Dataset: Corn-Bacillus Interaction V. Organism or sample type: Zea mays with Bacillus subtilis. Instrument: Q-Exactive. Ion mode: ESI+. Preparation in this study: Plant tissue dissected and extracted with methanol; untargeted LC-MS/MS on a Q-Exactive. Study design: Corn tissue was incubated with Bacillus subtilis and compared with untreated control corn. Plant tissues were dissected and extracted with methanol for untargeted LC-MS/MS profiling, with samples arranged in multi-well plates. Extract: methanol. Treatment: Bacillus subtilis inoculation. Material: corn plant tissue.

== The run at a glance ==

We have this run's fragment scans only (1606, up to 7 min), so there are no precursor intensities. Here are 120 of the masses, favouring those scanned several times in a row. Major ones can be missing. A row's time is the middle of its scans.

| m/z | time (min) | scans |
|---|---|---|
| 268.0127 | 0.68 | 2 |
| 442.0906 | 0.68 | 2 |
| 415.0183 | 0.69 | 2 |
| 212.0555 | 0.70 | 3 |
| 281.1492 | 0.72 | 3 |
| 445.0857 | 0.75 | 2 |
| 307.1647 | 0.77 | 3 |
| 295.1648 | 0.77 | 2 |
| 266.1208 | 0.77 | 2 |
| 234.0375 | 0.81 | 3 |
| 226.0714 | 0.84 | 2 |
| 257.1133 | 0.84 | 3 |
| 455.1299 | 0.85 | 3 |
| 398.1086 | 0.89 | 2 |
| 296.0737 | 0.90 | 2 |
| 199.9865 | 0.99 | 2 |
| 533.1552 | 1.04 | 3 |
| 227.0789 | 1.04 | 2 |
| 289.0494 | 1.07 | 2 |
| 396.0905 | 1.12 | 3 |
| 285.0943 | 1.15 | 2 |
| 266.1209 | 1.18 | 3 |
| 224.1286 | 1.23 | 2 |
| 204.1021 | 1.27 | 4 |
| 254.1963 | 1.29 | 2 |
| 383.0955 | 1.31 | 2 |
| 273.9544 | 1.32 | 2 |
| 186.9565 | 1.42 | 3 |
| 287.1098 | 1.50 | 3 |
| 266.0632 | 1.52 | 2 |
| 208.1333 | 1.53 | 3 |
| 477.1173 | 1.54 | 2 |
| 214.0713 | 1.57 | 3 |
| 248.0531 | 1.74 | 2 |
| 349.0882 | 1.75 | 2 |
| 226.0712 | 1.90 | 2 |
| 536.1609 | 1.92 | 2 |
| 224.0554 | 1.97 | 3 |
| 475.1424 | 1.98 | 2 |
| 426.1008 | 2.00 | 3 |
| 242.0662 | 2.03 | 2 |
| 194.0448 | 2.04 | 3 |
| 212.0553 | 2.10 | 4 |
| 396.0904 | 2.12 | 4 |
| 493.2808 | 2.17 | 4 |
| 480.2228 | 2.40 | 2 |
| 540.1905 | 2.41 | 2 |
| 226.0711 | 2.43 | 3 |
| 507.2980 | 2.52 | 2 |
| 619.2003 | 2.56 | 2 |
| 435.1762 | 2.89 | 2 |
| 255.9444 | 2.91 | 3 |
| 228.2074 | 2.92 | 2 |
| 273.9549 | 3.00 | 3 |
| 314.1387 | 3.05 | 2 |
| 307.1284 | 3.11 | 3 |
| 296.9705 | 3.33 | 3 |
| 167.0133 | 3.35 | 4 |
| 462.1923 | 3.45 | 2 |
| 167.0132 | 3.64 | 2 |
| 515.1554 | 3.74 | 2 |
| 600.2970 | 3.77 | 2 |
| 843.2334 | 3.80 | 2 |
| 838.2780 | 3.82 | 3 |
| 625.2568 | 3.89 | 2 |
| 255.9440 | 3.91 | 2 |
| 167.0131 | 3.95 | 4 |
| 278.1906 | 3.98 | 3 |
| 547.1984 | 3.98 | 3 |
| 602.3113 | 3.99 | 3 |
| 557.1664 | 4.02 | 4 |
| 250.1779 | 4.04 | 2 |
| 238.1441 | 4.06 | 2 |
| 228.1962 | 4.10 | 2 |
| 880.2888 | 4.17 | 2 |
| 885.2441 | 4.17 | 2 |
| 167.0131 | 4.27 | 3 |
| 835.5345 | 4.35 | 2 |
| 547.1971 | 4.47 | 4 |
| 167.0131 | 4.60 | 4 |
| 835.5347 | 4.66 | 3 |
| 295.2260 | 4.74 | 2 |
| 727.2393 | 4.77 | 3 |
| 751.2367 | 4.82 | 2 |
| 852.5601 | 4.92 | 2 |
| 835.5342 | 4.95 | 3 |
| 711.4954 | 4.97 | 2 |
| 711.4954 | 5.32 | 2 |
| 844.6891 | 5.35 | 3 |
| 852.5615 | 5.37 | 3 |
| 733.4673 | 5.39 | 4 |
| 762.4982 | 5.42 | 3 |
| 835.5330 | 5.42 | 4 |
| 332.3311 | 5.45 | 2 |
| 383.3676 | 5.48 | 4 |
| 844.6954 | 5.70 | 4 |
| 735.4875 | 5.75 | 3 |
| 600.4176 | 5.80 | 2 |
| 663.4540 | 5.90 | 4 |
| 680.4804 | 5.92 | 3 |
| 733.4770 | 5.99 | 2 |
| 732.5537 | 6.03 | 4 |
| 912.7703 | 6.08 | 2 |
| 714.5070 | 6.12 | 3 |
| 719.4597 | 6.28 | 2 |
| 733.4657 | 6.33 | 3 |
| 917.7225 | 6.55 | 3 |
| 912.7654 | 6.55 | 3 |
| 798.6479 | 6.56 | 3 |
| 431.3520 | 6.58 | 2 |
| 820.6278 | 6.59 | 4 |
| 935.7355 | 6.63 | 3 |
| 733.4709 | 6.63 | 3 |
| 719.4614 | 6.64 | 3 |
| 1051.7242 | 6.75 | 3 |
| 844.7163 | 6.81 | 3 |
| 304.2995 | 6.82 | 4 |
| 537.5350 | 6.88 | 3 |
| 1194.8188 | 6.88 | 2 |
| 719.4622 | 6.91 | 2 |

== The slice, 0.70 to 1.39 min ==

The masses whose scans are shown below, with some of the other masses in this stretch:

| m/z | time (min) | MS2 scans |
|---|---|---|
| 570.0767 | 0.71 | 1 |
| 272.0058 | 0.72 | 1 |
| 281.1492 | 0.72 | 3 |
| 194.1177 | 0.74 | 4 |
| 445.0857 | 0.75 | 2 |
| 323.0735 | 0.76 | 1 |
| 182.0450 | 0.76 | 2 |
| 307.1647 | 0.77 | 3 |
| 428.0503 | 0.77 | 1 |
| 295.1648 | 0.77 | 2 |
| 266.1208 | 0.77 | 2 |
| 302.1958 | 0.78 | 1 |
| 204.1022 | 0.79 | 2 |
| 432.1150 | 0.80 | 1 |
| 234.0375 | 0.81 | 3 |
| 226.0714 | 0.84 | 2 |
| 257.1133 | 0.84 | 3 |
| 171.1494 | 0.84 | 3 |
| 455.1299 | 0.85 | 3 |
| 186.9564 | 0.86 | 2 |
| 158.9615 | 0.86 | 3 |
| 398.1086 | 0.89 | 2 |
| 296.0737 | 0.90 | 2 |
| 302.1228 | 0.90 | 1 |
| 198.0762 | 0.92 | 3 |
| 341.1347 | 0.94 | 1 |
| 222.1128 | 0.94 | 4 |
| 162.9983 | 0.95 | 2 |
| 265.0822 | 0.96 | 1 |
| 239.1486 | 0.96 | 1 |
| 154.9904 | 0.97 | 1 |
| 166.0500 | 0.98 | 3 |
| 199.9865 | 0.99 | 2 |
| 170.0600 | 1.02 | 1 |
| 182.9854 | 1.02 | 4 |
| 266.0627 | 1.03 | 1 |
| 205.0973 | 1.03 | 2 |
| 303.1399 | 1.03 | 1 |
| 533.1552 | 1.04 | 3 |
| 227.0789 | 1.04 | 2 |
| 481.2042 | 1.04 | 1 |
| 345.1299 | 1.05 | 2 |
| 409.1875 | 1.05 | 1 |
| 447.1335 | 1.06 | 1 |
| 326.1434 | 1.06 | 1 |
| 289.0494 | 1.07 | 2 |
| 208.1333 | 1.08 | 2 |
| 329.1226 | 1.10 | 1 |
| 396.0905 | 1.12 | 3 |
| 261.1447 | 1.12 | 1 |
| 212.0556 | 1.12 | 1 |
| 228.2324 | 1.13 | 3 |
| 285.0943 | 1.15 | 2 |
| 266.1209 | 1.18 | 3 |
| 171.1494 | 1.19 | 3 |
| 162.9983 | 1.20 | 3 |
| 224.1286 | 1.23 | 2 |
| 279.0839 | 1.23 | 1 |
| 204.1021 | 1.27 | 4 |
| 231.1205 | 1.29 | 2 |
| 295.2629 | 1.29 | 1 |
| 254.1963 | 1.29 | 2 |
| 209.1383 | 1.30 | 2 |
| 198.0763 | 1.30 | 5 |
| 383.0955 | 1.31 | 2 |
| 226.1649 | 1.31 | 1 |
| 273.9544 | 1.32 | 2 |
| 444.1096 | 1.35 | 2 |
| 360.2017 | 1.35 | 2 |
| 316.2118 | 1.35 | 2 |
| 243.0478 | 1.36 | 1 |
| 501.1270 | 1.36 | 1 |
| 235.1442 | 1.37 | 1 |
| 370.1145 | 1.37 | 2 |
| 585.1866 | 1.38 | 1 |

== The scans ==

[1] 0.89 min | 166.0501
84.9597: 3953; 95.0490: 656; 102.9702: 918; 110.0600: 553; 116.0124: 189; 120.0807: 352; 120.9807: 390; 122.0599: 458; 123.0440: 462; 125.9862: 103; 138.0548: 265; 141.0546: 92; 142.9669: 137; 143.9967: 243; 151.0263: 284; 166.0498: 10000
Composition C8H8NO3+; not identified further. Possibly formed in the source.

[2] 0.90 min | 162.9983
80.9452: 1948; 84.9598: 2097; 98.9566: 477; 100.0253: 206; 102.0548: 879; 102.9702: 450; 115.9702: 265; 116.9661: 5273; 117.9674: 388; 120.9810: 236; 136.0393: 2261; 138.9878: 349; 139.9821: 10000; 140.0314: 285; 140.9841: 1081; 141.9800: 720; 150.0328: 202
Reads as inorganic or metal-containing ion. Estimated probability 0.80.

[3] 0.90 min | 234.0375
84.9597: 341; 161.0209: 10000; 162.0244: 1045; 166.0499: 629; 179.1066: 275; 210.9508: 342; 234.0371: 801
Tentatively DIMBOA, COc1ccc2c(c1)OC(O)C(=O)N2O (C9H9NO5, [M+Na]+). This ion alone may not settle the call. Estimated probability 0.70.
Peak assignments: 161.0209 = C7H6NaO3+ loss of C2H3NO2 | 166.0499 = C8H8NO3+ loss of CHNaO2 | 234.0371 = C9H9NNaO5+ (precursor)

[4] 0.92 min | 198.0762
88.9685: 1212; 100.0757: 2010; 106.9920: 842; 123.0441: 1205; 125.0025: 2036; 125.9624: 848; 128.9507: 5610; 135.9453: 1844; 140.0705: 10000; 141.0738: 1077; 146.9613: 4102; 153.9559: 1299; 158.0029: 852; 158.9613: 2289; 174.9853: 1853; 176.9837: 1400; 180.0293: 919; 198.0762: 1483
Best ion formula, uncertain: C9H12NO4+. A better scan would help confirm this. Much of the strong signal is not assigned to this ion.

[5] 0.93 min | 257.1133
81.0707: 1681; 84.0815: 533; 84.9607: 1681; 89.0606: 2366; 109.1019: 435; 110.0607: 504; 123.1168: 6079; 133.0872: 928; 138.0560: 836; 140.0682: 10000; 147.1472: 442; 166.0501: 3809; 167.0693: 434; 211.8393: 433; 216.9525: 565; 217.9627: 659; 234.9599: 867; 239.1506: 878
Best ion formula, uncertain: C11H17N2O5+. A better scan would help confirm this. Estimated probability 0.75.
Peak assignments: 81.0707 = C6H9+ | 84.0815 = C5H10N+ | 89.0606 = C4H9O2+ | 109.1019 = C8H13+ | 110.0607 = C6H8NO+ | 123.1168 = C9H15+ | 166.0501 = C8H8NO3+ loss of C3H9NO2 | 167.0693 = C9H11O3+ loss of C2H6N2O2

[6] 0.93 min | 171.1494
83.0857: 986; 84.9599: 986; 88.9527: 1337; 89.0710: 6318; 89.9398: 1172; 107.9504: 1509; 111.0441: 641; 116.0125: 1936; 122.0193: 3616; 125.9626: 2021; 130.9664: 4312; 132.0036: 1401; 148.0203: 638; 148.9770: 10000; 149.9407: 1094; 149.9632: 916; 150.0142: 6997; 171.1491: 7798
Best ion formula, uncertain: C9H19N2O+. A better scan would help confirm this. Much of the strong signal is not assigned to this ion.

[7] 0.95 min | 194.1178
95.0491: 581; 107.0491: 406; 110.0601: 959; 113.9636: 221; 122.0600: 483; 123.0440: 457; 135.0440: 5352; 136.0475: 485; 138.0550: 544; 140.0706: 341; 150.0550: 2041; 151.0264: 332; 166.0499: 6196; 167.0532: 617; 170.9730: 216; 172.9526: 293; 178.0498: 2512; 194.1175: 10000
Ion C11H16NO2+, likely [M+H]+ of C11H15NO2; structure open.

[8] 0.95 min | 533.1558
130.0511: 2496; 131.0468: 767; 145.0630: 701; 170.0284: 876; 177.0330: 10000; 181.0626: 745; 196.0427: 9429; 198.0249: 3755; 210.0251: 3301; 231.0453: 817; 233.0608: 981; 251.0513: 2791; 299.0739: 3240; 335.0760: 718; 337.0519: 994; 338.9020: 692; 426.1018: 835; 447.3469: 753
Ion C20H29N4O11S+, likely [M+H]+ of C20H28N4O11S; structure open. Estimated probability 0.78.
Peak assignments: 196.0427 = C9H10NO2S+ | 198.0249 = C4H8NO8+ | 210.0251 = C5H8NO8+ | 231.0453 = C4H11N2O9+ | 251.0513 = C7H11N2O8+ | 299.0739 = C17H15O3S+

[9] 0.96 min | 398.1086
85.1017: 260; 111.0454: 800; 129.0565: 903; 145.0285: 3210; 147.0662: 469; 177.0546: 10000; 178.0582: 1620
Ion C17H20NO10+, likely [M+NH4]+ of C17H16O10; structure open. Estimated probability 0.87. Likely class: Cinnamic acids and derivatives.
Structure candidates for C17H16O10 [M+NH4]+, most likely first: COc1cc(C=CC(=O)OC2C(O)C=C(C(=O)O)OC2C(=O)O)ccc1O (in silico): 0.16 | not listed: 0.84
Peak assignments: 145.0285 = C9H5O2+ | 147.0662 = C6H11O4+ | 177.0546 = C10H9O3+

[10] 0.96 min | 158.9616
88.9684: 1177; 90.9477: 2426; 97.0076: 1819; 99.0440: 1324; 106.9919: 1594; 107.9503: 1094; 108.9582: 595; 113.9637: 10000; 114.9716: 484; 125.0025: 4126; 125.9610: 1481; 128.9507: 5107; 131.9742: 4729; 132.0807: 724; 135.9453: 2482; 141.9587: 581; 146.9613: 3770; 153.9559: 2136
Reads as salt cluster ion. Estimated probability 0.80.

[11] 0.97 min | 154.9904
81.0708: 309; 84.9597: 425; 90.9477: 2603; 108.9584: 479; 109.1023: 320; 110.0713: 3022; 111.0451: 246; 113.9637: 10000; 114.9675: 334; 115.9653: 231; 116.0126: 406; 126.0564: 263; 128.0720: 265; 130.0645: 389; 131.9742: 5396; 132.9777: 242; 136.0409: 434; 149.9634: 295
Reads as inorganic or metal-containing ion. Estimated probability 0.80.

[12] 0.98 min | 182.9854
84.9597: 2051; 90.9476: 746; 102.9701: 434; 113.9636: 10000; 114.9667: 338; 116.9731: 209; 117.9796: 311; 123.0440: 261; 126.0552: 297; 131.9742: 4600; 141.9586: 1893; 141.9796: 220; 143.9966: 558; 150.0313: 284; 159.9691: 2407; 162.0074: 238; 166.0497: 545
Reads as inorganic or metal-containing ion. Estimated probability 0.80.

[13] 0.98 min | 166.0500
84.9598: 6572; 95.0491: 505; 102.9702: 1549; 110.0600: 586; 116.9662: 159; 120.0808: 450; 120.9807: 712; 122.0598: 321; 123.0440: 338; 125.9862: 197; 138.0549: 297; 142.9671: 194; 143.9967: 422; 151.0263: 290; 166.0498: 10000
Likely calcium adduct ion: CaC2H12N3O3+. Estimated probability 0.59.

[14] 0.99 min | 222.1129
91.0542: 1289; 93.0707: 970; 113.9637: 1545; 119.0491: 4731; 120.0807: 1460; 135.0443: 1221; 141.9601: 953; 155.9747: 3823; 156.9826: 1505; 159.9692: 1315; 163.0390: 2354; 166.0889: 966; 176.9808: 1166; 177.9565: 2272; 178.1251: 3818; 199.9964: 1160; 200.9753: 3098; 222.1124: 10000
Composition C12H16NO3+; not identified further.

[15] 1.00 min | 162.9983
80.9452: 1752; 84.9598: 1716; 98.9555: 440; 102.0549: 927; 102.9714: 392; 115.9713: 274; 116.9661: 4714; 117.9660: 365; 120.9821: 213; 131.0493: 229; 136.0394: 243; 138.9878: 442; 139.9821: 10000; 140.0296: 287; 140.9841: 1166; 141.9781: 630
Reads as inorganic or metal-containing ion. Estimated probability 0.80.

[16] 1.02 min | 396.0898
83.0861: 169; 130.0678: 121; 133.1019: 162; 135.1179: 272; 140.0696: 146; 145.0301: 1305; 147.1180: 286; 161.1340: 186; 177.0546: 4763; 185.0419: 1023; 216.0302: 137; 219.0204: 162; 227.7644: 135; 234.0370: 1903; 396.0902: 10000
Ion C15H19NNaO10+, likely [M+Na]+ of C15H19NO10; structure open. Estimated probability 0.83.
Structure candidates for C15H19NO10 [M+Na]+, most likely first: DIMBOA + O-Hex, COc1ccc2c(c1)OC(OC1OC(CO)C(O)C(O)C1O)C(=O)N2O: 0.28 | not listed: 0.72
Peak assignments: 177.0546 = C10H9O3+ | 185.0419 = C6H10NaO5+ | 234.0370 = C9H9NNaO5+ | 396.0902 = C15H19NNaO10+ (precursor)

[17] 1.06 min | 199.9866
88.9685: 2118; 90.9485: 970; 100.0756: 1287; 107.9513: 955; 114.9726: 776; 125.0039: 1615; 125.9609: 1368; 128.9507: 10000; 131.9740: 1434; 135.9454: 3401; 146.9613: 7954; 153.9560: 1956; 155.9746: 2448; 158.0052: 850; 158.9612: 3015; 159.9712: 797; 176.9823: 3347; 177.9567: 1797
Reads as inorganic or metal-containing ion. Estimated probability 0.80.

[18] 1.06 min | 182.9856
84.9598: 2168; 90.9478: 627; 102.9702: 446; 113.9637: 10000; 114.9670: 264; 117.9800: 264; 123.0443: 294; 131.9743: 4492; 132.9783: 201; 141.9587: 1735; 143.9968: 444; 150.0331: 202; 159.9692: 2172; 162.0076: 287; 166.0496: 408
Reads as inorganic or metal-containing ion. Estimated probability 0.80.

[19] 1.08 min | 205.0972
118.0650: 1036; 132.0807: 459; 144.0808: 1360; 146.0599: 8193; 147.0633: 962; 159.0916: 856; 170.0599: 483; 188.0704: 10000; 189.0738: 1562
Putatively Tryptophan (C11H12N2O2, [M+H]+): NC(Cc1c[nH]c2ccccc12)C(=O)O Ambiguous: O=C(O)CNCc1c[nH]c2ccccc12 fits too.
Peak assignments: 118.0650 = C8H8N+ loss of C3H5NO2 | 132.0807 = C9H10N+ loss of C2H3NO2 | 144.0808 = C10H10N+ loss of CH3NO2 | 146.0599 = C9H8NO+ loss of C2H5NO | 159.0916 = C10H11N2+ loss of CH2O2 | 170.0599 = C11H8NO+ loss of H2O + NH3 | 188.0704 = C11H10NO2+ loss of NH3

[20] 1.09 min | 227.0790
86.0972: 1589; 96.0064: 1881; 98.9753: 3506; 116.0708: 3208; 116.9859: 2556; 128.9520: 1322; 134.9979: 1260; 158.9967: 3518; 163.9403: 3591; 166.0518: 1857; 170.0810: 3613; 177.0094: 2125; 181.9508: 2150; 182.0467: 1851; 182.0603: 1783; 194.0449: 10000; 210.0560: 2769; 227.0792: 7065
Elutes with scan 19, and together they fit one molecule, C11H12N2O2, as [M+H]+ there and [M+Na]+ here. So this ion is probably C11H12N2NaO2+.

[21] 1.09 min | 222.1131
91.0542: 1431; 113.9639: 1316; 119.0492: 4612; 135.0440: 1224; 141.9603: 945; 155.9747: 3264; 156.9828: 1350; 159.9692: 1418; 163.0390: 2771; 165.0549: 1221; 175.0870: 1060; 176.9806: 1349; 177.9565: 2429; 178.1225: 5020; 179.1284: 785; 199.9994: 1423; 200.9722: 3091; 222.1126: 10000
Composition C12H16NO3+; not identified further.

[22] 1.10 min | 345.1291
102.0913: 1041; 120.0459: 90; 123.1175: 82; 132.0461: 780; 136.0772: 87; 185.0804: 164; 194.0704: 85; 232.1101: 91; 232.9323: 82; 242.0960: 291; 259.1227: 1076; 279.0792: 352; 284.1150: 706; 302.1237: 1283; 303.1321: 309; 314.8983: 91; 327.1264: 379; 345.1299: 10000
Best ion formula, uncertain: C14H21N2O8+. This ion alone may not settle the call.

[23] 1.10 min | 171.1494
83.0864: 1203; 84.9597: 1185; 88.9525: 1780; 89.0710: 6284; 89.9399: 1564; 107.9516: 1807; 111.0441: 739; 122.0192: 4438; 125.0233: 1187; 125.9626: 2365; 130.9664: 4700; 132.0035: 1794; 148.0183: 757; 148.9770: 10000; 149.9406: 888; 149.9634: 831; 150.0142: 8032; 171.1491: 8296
Best ion formula, uncertain: C9H19N2O+. A better scan would help confirm this. Much of the strong signal is not assigned to this ion.

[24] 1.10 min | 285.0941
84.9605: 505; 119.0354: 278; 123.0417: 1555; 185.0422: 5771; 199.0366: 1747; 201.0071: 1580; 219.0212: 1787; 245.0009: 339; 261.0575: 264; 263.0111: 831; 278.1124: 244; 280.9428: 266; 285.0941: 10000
Ion C11H18NaO7+, likely [M+Na]+ of C11H18O7; structure open. A better scan would help confirm this. Estimated probability 0.81.
Peak assignments: 123.0417 = C5H8NaO2+ | 185.0422 = C6H10NaO5+ | 285.0941 = C11H18NaO7+ (precursor)

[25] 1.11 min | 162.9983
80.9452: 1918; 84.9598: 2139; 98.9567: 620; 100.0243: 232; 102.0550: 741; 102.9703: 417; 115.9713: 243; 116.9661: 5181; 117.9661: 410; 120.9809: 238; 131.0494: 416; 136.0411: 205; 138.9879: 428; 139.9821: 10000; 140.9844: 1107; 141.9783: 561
Reads as inorganic or metal-containing ion. Estimated probability 0.80.

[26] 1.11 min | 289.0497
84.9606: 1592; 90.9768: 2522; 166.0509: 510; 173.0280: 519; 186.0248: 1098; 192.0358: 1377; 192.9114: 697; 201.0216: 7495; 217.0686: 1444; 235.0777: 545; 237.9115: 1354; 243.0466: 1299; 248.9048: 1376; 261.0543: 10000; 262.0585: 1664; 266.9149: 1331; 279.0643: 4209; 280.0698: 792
Likely iron adduct ion: FeC12H18O3Na+. A better scan would help confirm this. Estimated probability 0.80.

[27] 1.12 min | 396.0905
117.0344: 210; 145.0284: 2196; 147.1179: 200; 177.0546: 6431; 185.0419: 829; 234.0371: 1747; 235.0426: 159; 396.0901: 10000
Ion C15H19NNaO10+, likely [M+Na]+ of C15H19NO10; structure open. Estimated probability 0.83.
Structure candidates for C15H19NO10 [M+Na]+, most likely first: DIMBOA + O-Hex, COc1ccc2c(c1)OC(OC1OC(CO)C(O)C(O)C1O)C(=O)N2O: 0.28 | not listed: 0.72
Peak assignments: 145.0284 = C9H5O2+ | 177.0546 = C10H9O3+ | 185.0419 = C6H10NaO5+ | 234.0371 = C9H9NNaO5+ | 396.0901 = C15H19NNaO10+ (precursor)

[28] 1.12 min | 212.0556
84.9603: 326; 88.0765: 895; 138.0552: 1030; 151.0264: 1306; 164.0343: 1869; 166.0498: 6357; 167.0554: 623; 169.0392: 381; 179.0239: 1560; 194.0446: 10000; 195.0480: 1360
[M+H]+ of C9H9NO5, probably DIMBOA, COc1ccc2c(c1)OC(O)C(=O)N2O. Estimated probability 0.79.
Structure candidates for C9H9NO5 [M+H]+, most likely first: DIMBOA, COc1ccc2c(c1)OC(O)C(=O)N2O: 0.79 | not listed: 0.21
Peak assignments: 138.0552 = C7H8NO2+ loss of C2H2O3 | 151.0264 = C7H5NO3+• | 164.0343 = C8H6NO3+ loss of CH4O2 | 166.0498 = C8H8NO3+ loss of CH2O2 | 194.0446 = C9H8NO4+ loss of H2O

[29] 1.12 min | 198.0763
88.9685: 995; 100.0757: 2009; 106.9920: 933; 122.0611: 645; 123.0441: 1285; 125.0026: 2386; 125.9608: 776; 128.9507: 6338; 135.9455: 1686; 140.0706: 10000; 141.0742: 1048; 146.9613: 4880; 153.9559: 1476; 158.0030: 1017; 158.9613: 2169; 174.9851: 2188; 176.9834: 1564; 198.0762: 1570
Best ion formula, uncertain: C9H12NO4+. A better scan would help confirm this. Much of the strong signal is not assigned to this ion.

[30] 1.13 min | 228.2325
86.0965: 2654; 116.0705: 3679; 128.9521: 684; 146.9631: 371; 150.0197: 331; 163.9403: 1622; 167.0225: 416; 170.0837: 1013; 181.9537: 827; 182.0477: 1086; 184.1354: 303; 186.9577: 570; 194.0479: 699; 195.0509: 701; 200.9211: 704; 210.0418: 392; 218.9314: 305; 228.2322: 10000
Best ion formula, uncertain: C14H30NO+. A better scan would help confirm this.

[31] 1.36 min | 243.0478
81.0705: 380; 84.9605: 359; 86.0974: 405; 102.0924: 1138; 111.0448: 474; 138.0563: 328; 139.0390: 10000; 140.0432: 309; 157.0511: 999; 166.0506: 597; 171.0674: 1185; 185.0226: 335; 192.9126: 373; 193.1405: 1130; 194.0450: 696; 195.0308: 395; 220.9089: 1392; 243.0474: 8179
Best ion formula, uncertain: C8H12NaO7+. Estimated probability 0.56.
Peak assignments: 111.0448 = C6H7O2+ | 139.0390 = C7H7O3+ | 243.0474 = C8H12NaO7+ (precursor)

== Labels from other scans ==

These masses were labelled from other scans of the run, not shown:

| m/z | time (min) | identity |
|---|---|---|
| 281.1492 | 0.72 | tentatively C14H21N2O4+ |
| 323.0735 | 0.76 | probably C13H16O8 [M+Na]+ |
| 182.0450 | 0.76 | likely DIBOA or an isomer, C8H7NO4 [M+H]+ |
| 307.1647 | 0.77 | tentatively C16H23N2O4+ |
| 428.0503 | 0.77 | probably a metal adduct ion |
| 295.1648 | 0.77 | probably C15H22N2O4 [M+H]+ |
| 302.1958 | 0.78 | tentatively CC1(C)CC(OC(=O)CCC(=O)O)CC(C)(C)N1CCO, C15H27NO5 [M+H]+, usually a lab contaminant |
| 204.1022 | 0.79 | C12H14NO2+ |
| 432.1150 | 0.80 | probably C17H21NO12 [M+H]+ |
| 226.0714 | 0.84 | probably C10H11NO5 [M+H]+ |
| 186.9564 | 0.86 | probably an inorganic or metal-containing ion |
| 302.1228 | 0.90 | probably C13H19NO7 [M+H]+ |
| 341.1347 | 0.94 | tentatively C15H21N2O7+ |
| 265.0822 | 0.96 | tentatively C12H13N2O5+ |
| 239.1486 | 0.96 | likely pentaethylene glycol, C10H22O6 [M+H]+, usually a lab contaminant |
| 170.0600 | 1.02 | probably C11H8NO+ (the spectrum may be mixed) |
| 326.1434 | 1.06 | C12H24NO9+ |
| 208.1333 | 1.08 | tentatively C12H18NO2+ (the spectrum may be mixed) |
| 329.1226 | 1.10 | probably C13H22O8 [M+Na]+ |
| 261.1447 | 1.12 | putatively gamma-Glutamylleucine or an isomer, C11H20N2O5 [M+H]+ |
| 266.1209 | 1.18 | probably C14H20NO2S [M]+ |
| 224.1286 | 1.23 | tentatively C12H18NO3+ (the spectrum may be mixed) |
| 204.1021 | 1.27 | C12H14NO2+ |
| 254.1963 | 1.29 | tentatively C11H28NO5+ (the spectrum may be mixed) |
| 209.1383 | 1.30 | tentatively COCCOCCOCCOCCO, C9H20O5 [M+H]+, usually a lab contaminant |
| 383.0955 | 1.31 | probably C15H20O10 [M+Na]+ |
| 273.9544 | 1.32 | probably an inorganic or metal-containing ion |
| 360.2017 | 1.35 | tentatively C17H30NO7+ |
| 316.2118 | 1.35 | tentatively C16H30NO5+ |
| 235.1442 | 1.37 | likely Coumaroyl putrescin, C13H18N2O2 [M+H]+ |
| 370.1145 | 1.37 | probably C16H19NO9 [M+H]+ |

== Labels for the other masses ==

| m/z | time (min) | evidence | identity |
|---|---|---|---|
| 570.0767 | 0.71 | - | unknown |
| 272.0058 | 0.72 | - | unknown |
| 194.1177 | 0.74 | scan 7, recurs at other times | probably C11H15NO2 [M+H]+ (perhaps background, or a peak's tail) |
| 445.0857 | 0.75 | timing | probably [2M+Na]+ of the molecule that gives 234.0375 (tentatively DIMBOA) |
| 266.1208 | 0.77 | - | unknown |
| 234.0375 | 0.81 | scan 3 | tentatively DIMBOA, C9H9NO5 [M+Na]+ |
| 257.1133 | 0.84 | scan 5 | tentatively C11H17N2O5+ |
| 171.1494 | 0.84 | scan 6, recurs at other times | tentatively C9H19N2O+ (the spectrum may be mixed) (perhaps background, or a peak's tail) |
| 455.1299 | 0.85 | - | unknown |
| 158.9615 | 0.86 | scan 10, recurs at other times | probably a salt cluster ion (perhaps background, or a peak's tail) |
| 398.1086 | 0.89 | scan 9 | probably C17H16O10 [M+NH4]+ |
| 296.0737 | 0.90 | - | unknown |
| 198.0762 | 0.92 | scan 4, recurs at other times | tentatively C9H12NO4+ (the spectrum may be mixed) (perhaps background, or a peak's tail) |
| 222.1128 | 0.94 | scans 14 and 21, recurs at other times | probably C12H16NO3+ (perhaps background, or a peak's tail) |
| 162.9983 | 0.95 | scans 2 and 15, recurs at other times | probably an inorganic or metal-containing ion (perhaps background, or a peak's tail) |
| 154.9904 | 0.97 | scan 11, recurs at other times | probably an inorganic or metal-containing ion (perhaps background, or a peak's tail) |
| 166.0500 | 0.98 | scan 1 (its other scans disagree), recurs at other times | probably C8H8NO3+ (perhaps background, or a peak's tail) |
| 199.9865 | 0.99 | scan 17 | probably an inorganic or metal-containing ion |
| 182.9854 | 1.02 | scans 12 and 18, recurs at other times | probably an inorganic or metal-containing ion (perhaps background, or a peak's tail) |
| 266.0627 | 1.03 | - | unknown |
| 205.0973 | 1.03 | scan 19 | putatively Tryptophan or an isomer, C11H12N2O2 [M+H]+ |
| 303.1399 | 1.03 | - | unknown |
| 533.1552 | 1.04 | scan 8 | probably C20H28N4O11S [M+H]+ |
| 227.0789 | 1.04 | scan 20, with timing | probably [M+Na]+ of the molecule that gives 205.0973 (putatively Tryptophan or an isomer) |
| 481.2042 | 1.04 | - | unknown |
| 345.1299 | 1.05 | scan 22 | tentatively C14H21N2O8+ |
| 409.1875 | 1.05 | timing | probably [2M+H]+ of the molecule that gives 205.0973 (putatively Tryptophan or an isomer) |
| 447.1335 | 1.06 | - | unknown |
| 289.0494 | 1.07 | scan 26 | probably an iron adduct ion |
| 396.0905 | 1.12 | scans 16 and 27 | probably C15H19NO10 [M+Na]+ |
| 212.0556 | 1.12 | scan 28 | likely DIMBOA, C9H9NO5 [M+H]+ |
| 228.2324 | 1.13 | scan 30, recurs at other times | tentatively C14H30NO+ (perhaps background, or a peak's tail) |
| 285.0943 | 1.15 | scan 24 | probably C11H18O7 [M+Na]+ |
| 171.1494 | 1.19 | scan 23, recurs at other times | tentatively C9H19N2O+ (the spectrum may be mixed) (perhaps background, or a peak's tail) |
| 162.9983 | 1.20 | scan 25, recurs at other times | probably an inorganic or metal-containing ion (perhaps background, or a peak's tail) |
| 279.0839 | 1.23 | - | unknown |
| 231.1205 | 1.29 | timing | probably [M+Na]+ of the molecule that gives 209.1383 (tentatively COCCOCCOCCOCCO), usually a lab contaminant |
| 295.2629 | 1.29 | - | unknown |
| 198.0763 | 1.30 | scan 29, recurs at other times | tentatively C9H12NO4+ (the spectrum may be mixed) (perhaps background, or a peak's tail) |
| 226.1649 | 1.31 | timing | probably [M+NH4]+ of the molecule that gives 209.1383 (tentatively COCCOCCOCCOCCO), usually a lab contaminant |
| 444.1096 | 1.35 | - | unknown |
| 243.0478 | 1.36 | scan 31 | tentatively C8H12NaO7+ |
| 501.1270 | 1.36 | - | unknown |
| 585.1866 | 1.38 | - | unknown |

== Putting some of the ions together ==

- At 0.81 min, 2 masses probably come from one molecule, tentatively DIMBOA (C9H9NO5): 234.0375 [M+Na]+ and 445.0857 [2M+Na]+.
- At 1.03 min, 3 masses probably come from one molecule, putatively Tryptophan or an isomer (C11H12N2O2): 205.0973 [M+H]+, 227.0789 [M+Na]+ and 409.1875 [2M+H]+.
- At 1.30 min, 3 masses probably come from one molecule, tentatively COCCOCCOCCOCCO (C9H20O5), usually a lab contaminant: 209.1383 [M+H]+, 231.1205 [M+Na]+ and 226.1649 [M+NH4]+.